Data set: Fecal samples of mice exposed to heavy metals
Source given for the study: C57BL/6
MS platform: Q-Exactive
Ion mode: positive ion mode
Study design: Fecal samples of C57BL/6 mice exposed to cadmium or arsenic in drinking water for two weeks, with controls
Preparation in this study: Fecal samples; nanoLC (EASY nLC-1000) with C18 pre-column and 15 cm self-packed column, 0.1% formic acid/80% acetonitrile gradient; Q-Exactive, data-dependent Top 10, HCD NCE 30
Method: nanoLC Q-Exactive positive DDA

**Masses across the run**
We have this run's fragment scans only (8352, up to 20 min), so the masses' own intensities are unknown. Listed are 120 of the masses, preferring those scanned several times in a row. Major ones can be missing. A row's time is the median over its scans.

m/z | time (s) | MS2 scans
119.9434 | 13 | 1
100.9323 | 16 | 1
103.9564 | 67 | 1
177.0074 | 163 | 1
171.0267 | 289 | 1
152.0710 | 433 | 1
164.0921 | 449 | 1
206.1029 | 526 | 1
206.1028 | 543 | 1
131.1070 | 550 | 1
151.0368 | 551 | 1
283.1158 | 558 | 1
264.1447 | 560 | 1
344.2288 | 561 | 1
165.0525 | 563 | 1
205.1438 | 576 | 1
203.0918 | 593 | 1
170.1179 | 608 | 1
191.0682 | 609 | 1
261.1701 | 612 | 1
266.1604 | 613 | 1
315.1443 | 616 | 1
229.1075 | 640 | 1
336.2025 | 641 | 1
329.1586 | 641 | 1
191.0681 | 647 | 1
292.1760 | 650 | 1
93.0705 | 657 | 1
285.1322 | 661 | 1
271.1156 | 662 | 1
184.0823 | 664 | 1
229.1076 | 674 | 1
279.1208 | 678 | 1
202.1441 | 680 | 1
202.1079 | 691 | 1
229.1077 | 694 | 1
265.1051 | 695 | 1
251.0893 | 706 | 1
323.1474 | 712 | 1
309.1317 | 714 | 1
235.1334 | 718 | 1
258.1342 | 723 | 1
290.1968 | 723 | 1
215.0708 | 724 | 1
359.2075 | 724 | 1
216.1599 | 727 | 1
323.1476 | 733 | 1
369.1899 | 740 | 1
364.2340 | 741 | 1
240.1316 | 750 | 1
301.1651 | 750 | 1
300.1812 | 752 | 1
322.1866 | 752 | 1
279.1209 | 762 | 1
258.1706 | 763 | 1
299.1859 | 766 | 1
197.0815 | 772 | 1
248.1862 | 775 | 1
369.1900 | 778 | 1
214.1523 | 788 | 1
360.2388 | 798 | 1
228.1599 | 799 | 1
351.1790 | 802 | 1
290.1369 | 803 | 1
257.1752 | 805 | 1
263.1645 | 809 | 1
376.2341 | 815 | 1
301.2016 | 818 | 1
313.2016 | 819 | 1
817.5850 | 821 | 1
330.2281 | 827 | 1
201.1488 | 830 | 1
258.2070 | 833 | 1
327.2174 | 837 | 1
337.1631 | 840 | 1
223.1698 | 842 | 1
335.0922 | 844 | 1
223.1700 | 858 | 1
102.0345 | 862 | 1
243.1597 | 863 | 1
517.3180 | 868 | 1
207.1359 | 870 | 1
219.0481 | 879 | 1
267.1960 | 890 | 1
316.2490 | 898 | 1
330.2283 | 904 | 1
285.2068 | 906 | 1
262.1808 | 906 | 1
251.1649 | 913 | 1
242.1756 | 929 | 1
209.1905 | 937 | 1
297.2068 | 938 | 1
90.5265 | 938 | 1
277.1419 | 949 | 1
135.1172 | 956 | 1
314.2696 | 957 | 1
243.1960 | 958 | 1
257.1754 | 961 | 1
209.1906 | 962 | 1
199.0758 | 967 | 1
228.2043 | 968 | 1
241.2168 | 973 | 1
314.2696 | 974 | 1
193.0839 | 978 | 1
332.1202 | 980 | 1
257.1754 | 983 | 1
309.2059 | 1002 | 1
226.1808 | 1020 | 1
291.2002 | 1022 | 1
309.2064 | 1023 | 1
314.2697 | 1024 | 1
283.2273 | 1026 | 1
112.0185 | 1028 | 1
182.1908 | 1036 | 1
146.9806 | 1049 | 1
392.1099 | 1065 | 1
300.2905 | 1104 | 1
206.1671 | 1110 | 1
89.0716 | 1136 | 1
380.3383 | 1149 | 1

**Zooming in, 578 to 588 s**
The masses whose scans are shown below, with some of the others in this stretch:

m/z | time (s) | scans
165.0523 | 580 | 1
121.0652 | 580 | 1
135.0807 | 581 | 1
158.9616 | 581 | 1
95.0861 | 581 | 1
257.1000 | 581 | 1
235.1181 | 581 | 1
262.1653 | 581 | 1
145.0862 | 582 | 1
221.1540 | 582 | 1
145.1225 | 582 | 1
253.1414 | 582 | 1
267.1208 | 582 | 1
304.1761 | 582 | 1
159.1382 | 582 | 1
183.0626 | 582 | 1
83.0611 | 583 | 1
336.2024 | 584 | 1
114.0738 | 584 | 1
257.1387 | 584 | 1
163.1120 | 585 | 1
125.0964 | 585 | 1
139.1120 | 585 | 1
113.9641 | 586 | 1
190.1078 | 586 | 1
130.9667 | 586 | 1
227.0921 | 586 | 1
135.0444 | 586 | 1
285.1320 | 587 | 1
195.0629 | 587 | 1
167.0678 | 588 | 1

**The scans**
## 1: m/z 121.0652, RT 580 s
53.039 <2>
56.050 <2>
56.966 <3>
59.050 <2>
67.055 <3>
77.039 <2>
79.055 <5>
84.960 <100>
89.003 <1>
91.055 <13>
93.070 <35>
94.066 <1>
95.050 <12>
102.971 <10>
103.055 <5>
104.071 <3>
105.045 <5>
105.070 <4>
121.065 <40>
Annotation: Ion formula C8H9O+; adduct and structure open. Much of the strong signal is not assigned to this ion.

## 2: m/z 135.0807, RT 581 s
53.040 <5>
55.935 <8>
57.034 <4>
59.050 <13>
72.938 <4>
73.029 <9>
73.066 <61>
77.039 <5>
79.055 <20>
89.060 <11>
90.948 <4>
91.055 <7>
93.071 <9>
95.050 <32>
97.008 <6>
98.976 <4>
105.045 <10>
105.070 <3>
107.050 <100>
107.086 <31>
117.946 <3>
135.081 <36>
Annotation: Ion formula C9H11O+; adduct and structure open.
Peak assignments:
135.081 C9H11O+ precursor
107.086 C8H11+
107.050 C7H7O+
95.050 C6H7O+
93.071 C7H9+
91.055 C7H7+
79.055 C6H7+
77.039 C6H5+
59.050 C3H7O+
53.040 C4H5+

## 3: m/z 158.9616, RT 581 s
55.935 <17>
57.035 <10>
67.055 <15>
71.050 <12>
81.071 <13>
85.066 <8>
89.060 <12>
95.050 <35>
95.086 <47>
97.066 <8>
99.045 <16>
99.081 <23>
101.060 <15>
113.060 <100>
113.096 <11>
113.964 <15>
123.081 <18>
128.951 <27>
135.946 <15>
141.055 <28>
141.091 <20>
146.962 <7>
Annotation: Mass differences fit CH2O to 128.951. No confident formula. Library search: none.

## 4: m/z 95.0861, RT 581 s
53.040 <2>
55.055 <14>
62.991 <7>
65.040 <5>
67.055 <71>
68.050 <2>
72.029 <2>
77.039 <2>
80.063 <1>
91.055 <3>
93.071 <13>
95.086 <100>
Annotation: Ion formula C7H11+; adduct and structure open.
Peak assignments:
95.086 C7H11+ precursor
67.055 C5H7+
65.040 C5H5+
55.055 C4H7+

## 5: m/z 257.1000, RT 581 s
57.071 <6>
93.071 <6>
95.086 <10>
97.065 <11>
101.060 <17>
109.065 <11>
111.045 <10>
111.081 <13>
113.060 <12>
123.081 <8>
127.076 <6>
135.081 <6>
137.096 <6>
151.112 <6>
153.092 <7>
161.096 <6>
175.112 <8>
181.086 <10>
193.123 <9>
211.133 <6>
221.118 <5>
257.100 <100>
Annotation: Tentative composition C10H18NaO6+. This ion alone may not settle the call.
Peak assignments:
257.100 C10H18NaO6+ precursor
181.086 C10H13O3+
153.092 C9H13O2+
137.096 C9H13O+
135.081 C9H11O+
127.076 C7H11O2+
113.060 C6H9O2+
111.081 C7H11O+
111.045 C6H7O2+
109.065 C7H9O+
101.060 C5H9O2+
97.065 C6H9O+
95.086 C7H11+
93.071 C7H9+
57.071 C4H9+

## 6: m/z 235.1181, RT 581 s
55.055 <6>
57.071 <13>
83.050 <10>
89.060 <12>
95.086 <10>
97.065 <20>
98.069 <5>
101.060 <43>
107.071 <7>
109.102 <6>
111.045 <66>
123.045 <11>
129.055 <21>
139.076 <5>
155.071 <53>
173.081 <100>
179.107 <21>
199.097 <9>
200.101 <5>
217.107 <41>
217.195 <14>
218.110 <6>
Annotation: [M+H]+ of C10H18O6; best candidate, uncertain: 6-[2-(2-hydroxyethoxy)ethoxy]-6-oxohexanoic acid, O=C(O)CCCCC(=O)OCCOCCO.
Ranked candidates for C10H18O6 [M+H]+:
6-[2-(2-hydroxyethoxy)ethoxy]-6-oxohexanoic acid, O=C(O)CCCCC(=O)OCCOCCO 50%
bis(2-hydroxyethyl) hexanedioate, O=C(CCCCC(=O)OCCO)OCCO 18%
none of these 32%
Peak assignments:
217.107 C10H17O5+
199.097 C10H15O4+
173.081 C8H13O4+
155.071 C8H11O3+
139.076 C8H11O2+
129.055 C6H9O3+
123.045 C7H7O2+
111.045 C6H7O2+
109.102 C8H13+
107.071 C4H11O3+
101.060 C5H9O2+
97.065 C6H9O+
95.086 C7H11+
89.060 C4H9O2+
83.050 C5H7O+
57.071 C4H9+
55.055 C4H7+

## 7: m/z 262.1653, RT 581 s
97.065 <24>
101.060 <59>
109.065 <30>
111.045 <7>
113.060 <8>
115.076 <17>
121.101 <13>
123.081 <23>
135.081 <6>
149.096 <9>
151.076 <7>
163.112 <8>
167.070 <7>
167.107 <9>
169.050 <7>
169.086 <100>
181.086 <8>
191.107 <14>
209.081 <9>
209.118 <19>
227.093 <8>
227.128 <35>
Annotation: C12H24NO5+; most likely C12H20O5 as [M+NH4]+. No structure assigned.
Peak assignments:
227.128 C12H19O4+
209.118 C12H17O3+
191.107 C12H15O2+
181.086 C10H13O3+
169.086 C9H13O3+
167.107 C10H15O2+
167.070 C9H11O3+
163.112 C11H15O+
151.076 C9H11O2+
135.081 C9H11O+
121.101 C9H13+
115.076 C6H11O2+
113.060 C6H9O2+
111.045 C6H7O2+
109.065 C7H9O+
101.060 C5H9O2+
97.065 C6H9O+

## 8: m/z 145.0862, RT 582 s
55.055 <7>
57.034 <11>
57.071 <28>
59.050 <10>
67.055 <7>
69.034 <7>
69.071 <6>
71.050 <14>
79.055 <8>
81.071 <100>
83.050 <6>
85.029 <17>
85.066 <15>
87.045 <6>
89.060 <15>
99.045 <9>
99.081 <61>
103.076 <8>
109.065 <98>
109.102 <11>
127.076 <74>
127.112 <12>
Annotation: C7H13O3+; most likely C7H12O3 as [M+H]+. No structure assigned.
Peak assignments:
127.076 C7H11O2+
109.065 C7H9O+
103.076 C5H11O2+
99.081 C6H11O+
99.045 C5H7O2+
89.060 C4H9O2+
87.045 C4H7O2+
85.066 C5H9O+
85.029 C4H5O2+
83.050 C5H7O+
81.071 C6H9+
79.055 C6H7+
71.050 C4H7O+
69.071 C5H9+
69.034 C4H5O+
67.055 C5H7+
59.050 C3H7O+
57.071 C4H9+
57.034 C3H5O+
55.055 C4H7+

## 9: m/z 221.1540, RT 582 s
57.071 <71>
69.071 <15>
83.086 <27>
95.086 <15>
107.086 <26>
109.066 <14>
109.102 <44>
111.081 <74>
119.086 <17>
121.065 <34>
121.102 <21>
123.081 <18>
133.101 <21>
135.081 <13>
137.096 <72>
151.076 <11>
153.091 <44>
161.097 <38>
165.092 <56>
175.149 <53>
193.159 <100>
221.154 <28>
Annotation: Ion formula C14H21O2+; adduct and structure open.
Peak assignments:
221.154 C14H21O2+ precursor
193.159 C13H21O+
175.149 C13H19+
165.092 C10H13O2+
161.097 C11H13O+
153.091 C9H13O2+
151.076 C9H11O2+
137.096 C9H13O+
135.081 C9H11O+
133.101 C10H13+
121.102 C9H13+
121.065 C8H9O+
119.086 C9H11+
111.081 C7H11O+
109.102 C8H13+
109.066 C7H9O+
107.086 C8H11+
95.086 C7H11+
83.086 C6H11+
69.071 C5H9+
57.071 C4H9+

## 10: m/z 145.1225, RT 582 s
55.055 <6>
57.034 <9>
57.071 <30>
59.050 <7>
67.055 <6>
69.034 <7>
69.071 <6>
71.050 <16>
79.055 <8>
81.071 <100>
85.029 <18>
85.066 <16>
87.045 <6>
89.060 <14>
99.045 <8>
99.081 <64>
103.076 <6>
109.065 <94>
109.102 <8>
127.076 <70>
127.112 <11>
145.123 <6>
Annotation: C8H17O2+; most likely C8H16O2 as [M+H]+. No structure assigned.
Ranked candidates for C8H16O2 [M+H]+:
octanoate, CCCCCCCC(=O)O 10%
none of these 90%
Peak assignments:
145.123 C8H17O2+ precursor
127.112 C8H15O+
109.102 C8H13+
103.076 C5H11O2+
99.081 C6H11O+
87.045 C4H7O2+
85.066 C5H9O+
81.071 C6H9+
79.055 C6H7+
71.050 C4H7O+
69.071 C5H9+
69.034 C4H5O+
67.055 C5H7+
59.050 C3H7O+
57.071 C4H9+
57.034 C3H5O+
55.055 C4H7+

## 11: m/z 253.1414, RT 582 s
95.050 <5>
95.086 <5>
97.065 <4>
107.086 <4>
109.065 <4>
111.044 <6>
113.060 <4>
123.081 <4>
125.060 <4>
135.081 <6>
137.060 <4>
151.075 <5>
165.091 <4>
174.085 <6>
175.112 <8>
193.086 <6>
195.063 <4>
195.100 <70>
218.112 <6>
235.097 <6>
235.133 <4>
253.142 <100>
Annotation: C12H22NaO4+; most likely C12H22O4 as [M+Na]+. No structure assigned.
Peak assignments:
253.142 C12H22NaO4+ precursor
235.133 C12H20NaO3+
195.100 C9H16NaO3+
195.063 C8H12NaO4+
175.112 C12H15O+
151.075 C9H11O2+
137.060 C8H9O2+
135.081 C9H11O+
125.060 C7H9O2+
113.060 C6H9O2+
111.044 C6H7O2+
109.065 C7H9O+
107.086 C8H11+
97.065 C6H9O+
95.086 C7H11+
95.050 C6H7O+

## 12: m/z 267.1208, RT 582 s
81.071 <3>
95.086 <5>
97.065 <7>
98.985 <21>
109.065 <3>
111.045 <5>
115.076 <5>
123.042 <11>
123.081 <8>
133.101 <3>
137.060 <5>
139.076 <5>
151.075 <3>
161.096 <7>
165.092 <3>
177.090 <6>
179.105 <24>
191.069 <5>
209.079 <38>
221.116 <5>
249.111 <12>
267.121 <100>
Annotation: Tentative composition C12H20NaO5+.
Peak assignments:
267.121 C12H20NaO5+ precursor
249.111 C12H18NaO4+
221.116 C11H18NaO3+
209.079 C9H14NaO4+
191.069 C9H12NaO3+
179.105 C9H16NaO2+
177.090 C9H14NaO2+
165.092 C10H13O2+
161.096 C11H13O+
139.076 C8H11O2+
137.060 C8H9O2+
133.101 C10H13+
123.042 C5H8NaO2+
115.076 C6H11O2+
111.045 C6H7O2+
109.065 C7H9O+
97.065 C6H9O+
95.086 C7H11+
81.071 C6H9+

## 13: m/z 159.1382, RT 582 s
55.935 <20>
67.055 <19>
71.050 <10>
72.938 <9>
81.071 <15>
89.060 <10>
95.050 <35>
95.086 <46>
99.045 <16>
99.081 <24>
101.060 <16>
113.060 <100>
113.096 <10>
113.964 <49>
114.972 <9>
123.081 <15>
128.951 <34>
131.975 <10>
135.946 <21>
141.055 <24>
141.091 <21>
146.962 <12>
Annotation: C9H19O2+; most likely C9H18O2 as [M+H]+. No structure assigned. Much of the strong signal is not assigned to this ion.

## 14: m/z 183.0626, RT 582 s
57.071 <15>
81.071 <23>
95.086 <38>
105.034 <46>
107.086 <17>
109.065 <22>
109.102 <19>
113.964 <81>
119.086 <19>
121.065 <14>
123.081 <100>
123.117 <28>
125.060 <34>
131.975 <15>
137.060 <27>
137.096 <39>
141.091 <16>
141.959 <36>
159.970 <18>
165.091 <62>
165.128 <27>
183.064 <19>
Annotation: By mass alone: 81.071 C6H9+, 57.071 C4H9+. No confident formula. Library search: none.

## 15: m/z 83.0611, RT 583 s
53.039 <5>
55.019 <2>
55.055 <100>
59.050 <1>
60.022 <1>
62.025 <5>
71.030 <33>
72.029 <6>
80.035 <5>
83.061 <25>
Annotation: C4H7N2+; most likely C4H6N2 as [M+H]+. No structure assigned.

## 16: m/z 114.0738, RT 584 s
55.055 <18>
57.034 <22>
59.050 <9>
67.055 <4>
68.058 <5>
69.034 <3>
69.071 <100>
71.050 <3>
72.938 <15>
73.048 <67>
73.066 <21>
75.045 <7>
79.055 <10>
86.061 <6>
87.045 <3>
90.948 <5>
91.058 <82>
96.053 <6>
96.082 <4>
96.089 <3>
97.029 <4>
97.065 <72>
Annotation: No confident formula. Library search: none.

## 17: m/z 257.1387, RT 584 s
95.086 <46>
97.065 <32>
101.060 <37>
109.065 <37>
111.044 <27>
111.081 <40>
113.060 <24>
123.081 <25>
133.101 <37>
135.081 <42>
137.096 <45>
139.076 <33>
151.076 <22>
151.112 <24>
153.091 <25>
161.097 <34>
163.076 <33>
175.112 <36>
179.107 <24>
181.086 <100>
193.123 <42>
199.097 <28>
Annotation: C13H21O5+; most likely C13H20O5 as [M+H]+. No structure assigned.
Peak assignments:
199.097 C10H15O4+
193.123 C12H17O2+
181.086 C10H13O3+
179.107 C11H15O2+
175.112 C12H15O+
163.076 C10H11O2+
161.097 C11H13O+
153.091 C9H13O2+
151.112 C10H15O+
151.076 C9H11O2+
139.076 C8H11O2+
137.096 C9H13O+
135.081 C9H11O+
133.101 C10H13+
113.060 C6H9O2+
111.081 C7H11O+
111.044 C6H7O2+
109.065 C7H9O+
101.060 C5H9O2+
97.065 C6H9O+
95.086 C7H11+

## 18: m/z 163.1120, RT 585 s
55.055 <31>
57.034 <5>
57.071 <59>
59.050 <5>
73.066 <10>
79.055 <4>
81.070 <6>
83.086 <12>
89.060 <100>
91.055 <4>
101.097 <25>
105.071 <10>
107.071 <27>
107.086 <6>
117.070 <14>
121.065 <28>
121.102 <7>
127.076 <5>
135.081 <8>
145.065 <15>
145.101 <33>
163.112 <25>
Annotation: Ion formula C11H15O+; adduct and structure open.
Peak assignments:
163.112 C11H15O+ precursor
145.101 C11H13+
135.081 C9H11O+
121.102 C9H13+
121.065 C8H9O+
117.070 C9H9+
107.086 C8H11+
105.071 C8H9+
91.055 C7H7+
83.086 C6H11+
81.070 C6H9+
79.055 C6H7+
73.066 C4H9O+
59.050 C3H7O+
57.071 C4H9+
57.034 C3H5O+
55.055 C4H7+

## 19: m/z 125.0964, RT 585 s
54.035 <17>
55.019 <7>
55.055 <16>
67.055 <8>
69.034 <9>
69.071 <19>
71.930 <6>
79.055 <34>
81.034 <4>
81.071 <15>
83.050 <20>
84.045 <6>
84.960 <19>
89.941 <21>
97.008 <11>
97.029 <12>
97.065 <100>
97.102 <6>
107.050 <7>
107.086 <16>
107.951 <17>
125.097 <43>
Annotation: C8H13O+; most likely C8H12O as [M+H]+. No structure assigned.
Peak assignments:
125.097 C8H13O+ precursor
107.086 C8H11+
97.102 C7H13+
97.065 C6H9O+
83.050 C5H7O+
81.071 C6H9+
81.034 C5H5O+
79.055 C6H7+
69.071 C5H9+
69.034 C4H5O+
67.055 C5H7+
55.055 C4H7+
55.019 C3H3O+

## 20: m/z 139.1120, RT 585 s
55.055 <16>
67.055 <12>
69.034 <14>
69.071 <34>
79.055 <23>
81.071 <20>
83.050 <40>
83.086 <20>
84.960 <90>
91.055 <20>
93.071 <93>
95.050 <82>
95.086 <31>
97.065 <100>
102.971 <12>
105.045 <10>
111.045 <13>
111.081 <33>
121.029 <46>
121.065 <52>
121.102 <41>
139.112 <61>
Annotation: C9H15O+; most likely C9H14O as [M+H]+. No structure assigned.
Peak assignments:
139.112 C9H15O+ precursor
121.102 C9H13+
111.081 C7H11O+
97.065 C6H9O+
95.086 C7H11+
95.050 C6H7O+
93.071 C7H9+
91.055 C7H7+
83.086 C6H11+
83.050 C5H7O+
81.071 C6H9+
79.055 C6H7+
69.071 C5H9+
69.034 C4H5O+
67.055 C5H7+
55.055 C4H7+

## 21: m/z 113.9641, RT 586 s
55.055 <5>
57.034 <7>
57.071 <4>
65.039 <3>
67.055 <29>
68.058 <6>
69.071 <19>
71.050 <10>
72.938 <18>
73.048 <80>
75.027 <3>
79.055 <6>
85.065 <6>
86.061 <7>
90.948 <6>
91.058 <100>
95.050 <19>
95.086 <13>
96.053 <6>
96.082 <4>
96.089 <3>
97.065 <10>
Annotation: No confident formula. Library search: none.

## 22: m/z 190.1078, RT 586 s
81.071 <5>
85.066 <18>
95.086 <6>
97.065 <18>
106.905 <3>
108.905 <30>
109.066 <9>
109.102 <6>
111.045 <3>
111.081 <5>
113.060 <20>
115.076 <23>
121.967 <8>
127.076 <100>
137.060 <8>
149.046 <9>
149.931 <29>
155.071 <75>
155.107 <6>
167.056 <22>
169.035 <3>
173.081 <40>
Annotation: C8H16NO4+; most likely C8H12O4 as [M+NH4]+. No structure assigned.
Ranked candidates for C8H12O4 [M+NH4]+:
CC1(CCC(=O)O)CCC(=O)O1 (in silico) 11%
2-(7-oxooxepan-2-yl)acetic acid, O=C(O)CC1CCCCC(=O)O1 8%
CC1(C)OC(=O)CC1CC(=O)O 4%
2-(3,3-dimethyl-5-oxooxolan-2-yl)acetic acid, CC1(C)CC(=O)OC1CC(=O)O 4%
none of these 73%
Peak assignments:
173.081 C8H13O4+
155.071 C8H11O3+
137.060 C8H9O2+
127.076 C7H11O2+
115.076 C6H11O2+
113.060 C6H9O2+
111.081 C7H11O+
109.066 C7H9O+
97.065 C6H9O+
95.086 C7H11+
85.066 C5H9O+
81.071 C6H9+

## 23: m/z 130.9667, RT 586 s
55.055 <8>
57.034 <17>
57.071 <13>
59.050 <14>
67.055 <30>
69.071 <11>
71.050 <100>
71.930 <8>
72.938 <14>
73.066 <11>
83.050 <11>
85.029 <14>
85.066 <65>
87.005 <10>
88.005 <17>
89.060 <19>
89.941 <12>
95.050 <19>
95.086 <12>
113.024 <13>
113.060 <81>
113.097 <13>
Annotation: No confident formula. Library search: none.

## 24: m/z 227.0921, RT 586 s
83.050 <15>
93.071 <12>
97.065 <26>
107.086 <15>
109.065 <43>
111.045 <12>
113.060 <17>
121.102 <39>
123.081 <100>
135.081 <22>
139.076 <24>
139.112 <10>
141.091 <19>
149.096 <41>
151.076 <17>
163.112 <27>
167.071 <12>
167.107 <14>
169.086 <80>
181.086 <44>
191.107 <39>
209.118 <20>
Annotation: C11H15O5+; most likely C11H14O5 as [M+H]+. No structure assigned.
Peak assignments:
181.086 C10H13O3+
169.086 C9H13O3+
167.071 C9H11O3+
151.076 C9H11O2+
149.096 C10H13O+
141.091 C8H13O2+
139.112 C9H15O+
139.076 C8H11O2+
135.081 C9H11O+
121.102 C9H13+
113.060 C6H9O2+
111.045 C6H7O2+
109.065 C7H9O+
107.086 C8H11+
97.065 C6H9O+
93.071 C7H9+
83.050 C5H7O+

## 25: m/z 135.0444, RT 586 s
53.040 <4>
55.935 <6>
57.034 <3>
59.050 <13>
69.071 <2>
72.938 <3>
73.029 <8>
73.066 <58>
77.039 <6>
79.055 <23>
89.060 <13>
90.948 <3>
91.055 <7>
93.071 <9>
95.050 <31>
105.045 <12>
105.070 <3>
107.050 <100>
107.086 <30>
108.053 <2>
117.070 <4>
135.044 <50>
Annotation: Ion formula C8H7O2+; adduct and structure open.
Peak assignments:
135.044 C8H7O2+ precursor
107.050 C7H7O+
91.055 C7H7+
79.055 C6H7+
77.039 C6H5+
53.040 C4H5+

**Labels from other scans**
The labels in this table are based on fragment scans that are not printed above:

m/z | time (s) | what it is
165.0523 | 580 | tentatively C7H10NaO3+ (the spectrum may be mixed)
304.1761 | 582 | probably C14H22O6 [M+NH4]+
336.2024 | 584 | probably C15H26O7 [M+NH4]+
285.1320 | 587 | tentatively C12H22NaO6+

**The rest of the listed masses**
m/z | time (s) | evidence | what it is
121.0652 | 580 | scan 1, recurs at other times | probably C8H9O+ (the spectrum may be mixed) (perhaps background, or a peak's tail)
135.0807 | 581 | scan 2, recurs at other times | C9H11O+ (perhaps background, or a peak's tail)
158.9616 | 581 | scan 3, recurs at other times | unassigned (perhaps background, or a peak's tail)
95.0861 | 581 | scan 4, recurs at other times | C7H11+ (perhaps background, or a peak's tail)
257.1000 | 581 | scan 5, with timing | probably [M+Na]+ of the molecule that gives 235.1181 (C10H18O6), usually a lab contaminant
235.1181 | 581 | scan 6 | tentatively 6-[2-(2-hydroxyethoxy)ethoxy]-6-oxohexanoic acid, C10H18O6 [M+H]+, usually a lab contaminant
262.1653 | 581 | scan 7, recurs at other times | probably C12H20O5 [M+NH4]+ (perhaps background, or a peak's tail)
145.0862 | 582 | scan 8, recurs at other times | probably C7H12O3 [M+H]+ (perhaps background, or a peak's tail)
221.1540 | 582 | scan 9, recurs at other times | C14H21O2+ (perhaps background, or a peak's tail)
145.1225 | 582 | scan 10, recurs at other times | probably C8H16O2 [M+H]+ (perhaps background, or a peak's tail)
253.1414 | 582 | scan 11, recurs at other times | probably C12H22O4 [M+Na]+ (perhaps background, or a peak's tail)
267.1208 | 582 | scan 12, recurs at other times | tentatively C12H20NaO5+ (perhaps background, or a peak's tail)
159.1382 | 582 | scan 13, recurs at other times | probably C9H18O2 [M+H]+ (the spectrum may be mixed) (perhaps background, or a peak's tail)
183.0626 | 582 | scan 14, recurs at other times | unassigned (perhaps background, or a peak's tail)
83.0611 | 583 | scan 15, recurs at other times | probably C4H6N2 [M+H]+ (perhaps background, or a peak's tail)
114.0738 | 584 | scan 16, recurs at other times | unassigned (perhaps background, or a peak's tail)
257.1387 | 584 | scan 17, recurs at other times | probably C13H20O5 [M+H]+ (perhaps background, or a peak's tail)
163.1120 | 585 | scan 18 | C11H15O+
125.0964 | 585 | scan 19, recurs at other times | probably C8H12O [M+H]+ (perhaps background, or a peak's tail)
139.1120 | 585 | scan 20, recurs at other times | probably C9H14O [M+H]+ (perhaps background, or a peak's tail)
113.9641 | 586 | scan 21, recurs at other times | unassigned (perhaps background, or a peak's tail)
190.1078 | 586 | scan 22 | probably C8H12O4 [M+NH4]+
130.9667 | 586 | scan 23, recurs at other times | unassigned (perhaps background, or a peak's tail)
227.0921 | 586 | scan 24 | probably C11H14O5 [M+H]+
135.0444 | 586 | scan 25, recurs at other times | C8H7O2+ (perhaps background, or a peak's tail)
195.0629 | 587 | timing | probably [M+Na]+ of the molecule that gives 190.1078 (C8H12O4)
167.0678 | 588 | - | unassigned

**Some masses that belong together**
- At 581 s, 2 masses probably come from one molecule, tentatively 6-[2-(2-hydroxyethoxy)ethoxy]-6-oxohexanoic acid (C10H18O6), usually a lab contaminant: 235.1181 [M+H]+ and 257.1000 [M+Na]+.
- At 586 s, 2 masses probably come from one molecule, C8H12O4: 190.1078 [M+NH4]+ and 195.0629 [M+Na]+.